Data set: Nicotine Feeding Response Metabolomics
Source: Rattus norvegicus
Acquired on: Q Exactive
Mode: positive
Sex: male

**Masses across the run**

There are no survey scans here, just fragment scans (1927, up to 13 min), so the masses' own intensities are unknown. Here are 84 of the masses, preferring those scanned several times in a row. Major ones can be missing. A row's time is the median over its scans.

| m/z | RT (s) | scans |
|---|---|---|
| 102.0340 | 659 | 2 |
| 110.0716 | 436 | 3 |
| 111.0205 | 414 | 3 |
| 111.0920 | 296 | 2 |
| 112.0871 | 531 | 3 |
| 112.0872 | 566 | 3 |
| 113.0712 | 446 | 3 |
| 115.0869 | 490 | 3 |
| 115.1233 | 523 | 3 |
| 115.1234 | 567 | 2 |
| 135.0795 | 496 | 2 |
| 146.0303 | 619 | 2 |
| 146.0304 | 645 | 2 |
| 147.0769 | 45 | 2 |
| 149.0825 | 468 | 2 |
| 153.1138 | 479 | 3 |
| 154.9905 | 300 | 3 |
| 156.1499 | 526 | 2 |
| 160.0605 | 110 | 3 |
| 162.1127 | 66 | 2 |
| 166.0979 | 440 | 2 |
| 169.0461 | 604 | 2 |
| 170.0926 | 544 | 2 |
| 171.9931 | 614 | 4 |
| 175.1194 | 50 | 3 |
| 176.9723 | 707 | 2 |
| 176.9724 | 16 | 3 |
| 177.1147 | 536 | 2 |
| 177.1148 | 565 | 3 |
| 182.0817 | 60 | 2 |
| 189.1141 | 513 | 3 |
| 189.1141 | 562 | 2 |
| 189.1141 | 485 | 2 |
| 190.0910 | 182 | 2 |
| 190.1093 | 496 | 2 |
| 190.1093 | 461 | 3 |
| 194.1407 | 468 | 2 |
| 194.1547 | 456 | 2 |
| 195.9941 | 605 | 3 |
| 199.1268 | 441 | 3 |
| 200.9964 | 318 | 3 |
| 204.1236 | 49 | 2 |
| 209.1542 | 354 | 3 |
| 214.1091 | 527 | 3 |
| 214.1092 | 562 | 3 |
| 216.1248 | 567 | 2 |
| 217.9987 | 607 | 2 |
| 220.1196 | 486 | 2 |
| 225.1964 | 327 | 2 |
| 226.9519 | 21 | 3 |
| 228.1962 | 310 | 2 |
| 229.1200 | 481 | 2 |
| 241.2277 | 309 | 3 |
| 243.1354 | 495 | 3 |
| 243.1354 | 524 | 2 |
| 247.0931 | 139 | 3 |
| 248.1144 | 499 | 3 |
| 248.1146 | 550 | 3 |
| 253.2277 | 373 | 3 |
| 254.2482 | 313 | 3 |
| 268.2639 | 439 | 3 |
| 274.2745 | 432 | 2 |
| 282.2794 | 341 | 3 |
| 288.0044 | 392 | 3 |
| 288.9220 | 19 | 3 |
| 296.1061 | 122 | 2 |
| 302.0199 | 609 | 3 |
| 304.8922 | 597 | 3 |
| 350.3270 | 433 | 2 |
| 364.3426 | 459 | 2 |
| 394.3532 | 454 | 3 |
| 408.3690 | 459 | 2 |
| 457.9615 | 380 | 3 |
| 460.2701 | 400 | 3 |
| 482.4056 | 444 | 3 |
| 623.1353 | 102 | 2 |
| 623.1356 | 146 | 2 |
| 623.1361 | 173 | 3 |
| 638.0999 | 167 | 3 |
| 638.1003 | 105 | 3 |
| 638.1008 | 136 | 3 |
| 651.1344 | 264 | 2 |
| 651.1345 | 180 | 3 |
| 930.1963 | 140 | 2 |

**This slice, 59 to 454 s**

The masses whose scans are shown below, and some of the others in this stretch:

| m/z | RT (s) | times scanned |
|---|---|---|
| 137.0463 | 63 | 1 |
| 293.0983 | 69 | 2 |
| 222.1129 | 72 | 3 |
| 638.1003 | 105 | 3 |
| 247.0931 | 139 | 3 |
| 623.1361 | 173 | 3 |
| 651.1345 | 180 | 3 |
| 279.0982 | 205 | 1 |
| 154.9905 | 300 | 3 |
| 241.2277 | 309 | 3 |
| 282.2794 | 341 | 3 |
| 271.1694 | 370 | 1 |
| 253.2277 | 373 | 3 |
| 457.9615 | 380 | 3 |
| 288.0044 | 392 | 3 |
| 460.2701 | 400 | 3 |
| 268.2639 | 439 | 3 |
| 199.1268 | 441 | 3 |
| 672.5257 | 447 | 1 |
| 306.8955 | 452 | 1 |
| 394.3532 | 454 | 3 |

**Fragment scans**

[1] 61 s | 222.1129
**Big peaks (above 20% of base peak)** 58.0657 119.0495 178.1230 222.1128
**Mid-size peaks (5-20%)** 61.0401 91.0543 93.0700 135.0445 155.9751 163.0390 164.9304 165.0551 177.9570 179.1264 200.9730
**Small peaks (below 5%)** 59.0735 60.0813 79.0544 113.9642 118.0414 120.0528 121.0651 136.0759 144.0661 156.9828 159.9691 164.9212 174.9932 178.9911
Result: Composition C12H16NO3+; not identified further.
Assigned peaks: 58.0657 C3H8N+ | 60.0813 C3H10N+ | 79.0544 C6H7+ | 91.0543 C7H7+ | 93.0700 C7H9+ | 119.0495 C8H7O+ | 121.0651 C8H9O+ | 135.0445 C8H7O2+ | 136.0759 C8H10NO+ | 144.0661 C6H10NO3+ | 163.0390 C9H7O3+ | 165.0551 C9H9O3+ | 178.1230 C11H16NO+ | 222.1128 precursor

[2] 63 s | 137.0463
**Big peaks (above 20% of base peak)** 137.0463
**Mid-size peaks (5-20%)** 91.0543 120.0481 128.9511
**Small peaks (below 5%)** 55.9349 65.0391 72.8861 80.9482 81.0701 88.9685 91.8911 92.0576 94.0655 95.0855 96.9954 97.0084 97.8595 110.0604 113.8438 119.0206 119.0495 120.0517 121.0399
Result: Ion formula probably C5H5N4O+. This spectrum alone may not be enough to confirm it.

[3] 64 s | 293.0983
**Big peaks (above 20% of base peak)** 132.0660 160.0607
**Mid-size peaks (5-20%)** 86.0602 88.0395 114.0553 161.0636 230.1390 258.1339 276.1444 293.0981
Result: [M+H]+, C10H16N2O8, O=C(O)CN(CCN(CC(=O)O)CC(=O)O)CC(=O)O, EDTA [level 2].
Assigned peaks: 86.0602 C4H8NO+ | 88.0395 C3H6NO2+ | 114.0553 C5H8NO2+ | 132.0660 C5H10NO3+ | 160.0607 C6H10NO4+ from *CCN(CC(=O)O)CC(=O)O | 293.0981 precursor

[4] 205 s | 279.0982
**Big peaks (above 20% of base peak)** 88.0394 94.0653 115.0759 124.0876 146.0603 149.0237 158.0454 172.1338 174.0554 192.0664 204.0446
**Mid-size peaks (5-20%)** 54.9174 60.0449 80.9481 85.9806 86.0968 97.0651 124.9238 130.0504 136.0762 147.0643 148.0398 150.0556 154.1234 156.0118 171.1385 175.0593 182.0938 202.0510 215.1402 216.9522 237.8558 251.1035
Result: Likely formula C13H14N2O5 ([M+H]+, ion C13H15N2O5+).
Assigned peaks: 60.0449 C2H6NO+ | 88.0394 C3H6NO2+ | 94.0653 C6H8N+ | 97.0651 C6H9O+ | 115.0759 C6H11O2+ | 130.0504 C5H8NO3+ | 136.0762 C8H10NO+ | 146.0603 C9H8NO+ | 148.0398 C8H6NO2+ | 149.0237 C8H5O3+ | 150.0556 C8H8NO2+ | 158.0454 C6H8NO4+ | 174.0554 C10H8NO2+ | 192.0664 C10H10NO3+ | 202.0510 C11H8NO3+ | 251.1035 C12H15N2O4+
Chance of each structure for C13H14N2O5 [M+H]+: CC(=O)C(=O)NC(CC(=O)c1ccccc1N)C(=O)O (10%) | none of these (90%)

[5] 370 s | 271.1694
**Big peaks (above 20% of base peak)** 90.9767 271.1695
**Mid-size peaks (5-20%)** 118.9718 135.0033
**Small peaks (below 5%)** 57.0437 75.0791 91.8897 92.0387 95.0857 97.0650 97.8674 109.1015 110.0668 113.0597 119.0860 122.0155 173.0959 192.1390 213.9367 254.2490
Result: Fragments with one fitting formula: 119.0860 C9H11+, 113.0597 C6H9O2+, 109.1015 C8H13+, 97.0650 C6H9O+, 95.0857 C7H11+. Formula: undetermined. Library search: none.

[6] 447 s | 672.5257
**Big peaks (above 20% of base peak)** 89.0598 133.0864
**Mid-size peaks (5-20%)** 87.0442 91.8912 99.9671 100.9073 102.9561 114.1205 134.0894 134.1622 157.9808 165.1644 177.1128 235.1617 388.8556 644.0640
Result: Likely formula C34H70O11 ([M+NH4]+, ion C34H74NO11+). This scan alone may not settle the call.
Assigned peaks: 87.0442 C4H7O2+ | 89.0598 C4H9O2+ | 133.0864 C6H13O3+ | 165.1644 C12H21+ | 177.1128 C8H17O4+
Chance of each structure for C34H70O11 [M+NH4]+: CCCCCCCCCCCCCCOCCOCCOCCOCCOCCOCCOCCOCCOCCOCCO (22%) | CCCCCCCCCCCCC(C)OCCOCCOCCOCCOCCOCCOCCOCCOCCOCCO (in silico) (4%) | none of these (74%)

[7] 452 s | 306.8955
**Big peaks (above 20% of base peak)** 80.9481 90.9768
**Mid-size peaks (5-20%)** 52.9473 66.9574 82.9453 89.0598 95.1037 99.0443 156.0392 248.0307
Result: Reads as inorganic or metal-containing ion.

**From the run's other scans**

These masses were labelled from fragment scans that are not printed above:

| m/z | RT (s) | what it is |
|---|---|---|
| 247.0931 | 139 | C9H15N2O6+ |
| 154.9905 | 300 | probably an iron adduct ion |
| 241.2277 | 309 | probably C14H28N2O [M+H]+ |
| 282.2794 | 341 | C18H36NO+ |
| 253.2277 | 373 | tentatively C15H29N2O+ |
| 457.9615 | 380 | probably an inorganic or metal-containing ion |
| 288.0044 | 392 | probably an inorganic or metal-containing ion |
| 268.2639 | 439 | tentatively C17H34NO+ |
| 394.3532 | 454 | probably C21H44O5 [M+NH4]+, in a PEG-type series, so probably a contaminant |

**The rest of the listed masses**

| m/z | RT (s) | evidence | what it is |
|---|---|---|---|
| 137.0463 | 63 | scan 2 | tentatively C5H5N4O+ |
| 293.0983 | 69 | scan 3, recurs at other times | putatively EDTA, C10H16N2O8 [M+H]+, usually a lab contaminant (perhaps background, or a peak's tail) |
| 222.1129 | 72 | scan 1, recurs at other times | C12H16NO3+ (perhaps background, or a peak's tail) |
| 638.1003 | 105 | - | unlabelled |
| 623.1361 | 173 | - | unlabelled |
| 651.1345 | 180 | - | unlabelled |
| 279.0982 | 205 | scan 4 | probably C13H14N2O5 [M+H]+ |
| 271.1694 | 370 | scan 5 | unlabelled |
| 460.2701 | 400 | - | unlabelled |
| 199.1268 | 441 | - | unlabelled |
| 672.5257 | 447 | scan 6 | probably C34H70O11 [M+NH4]+, in a PEG-type series, so probably a contaminant |
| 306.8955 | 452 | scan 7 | probably an inorganic or metal-containing ion |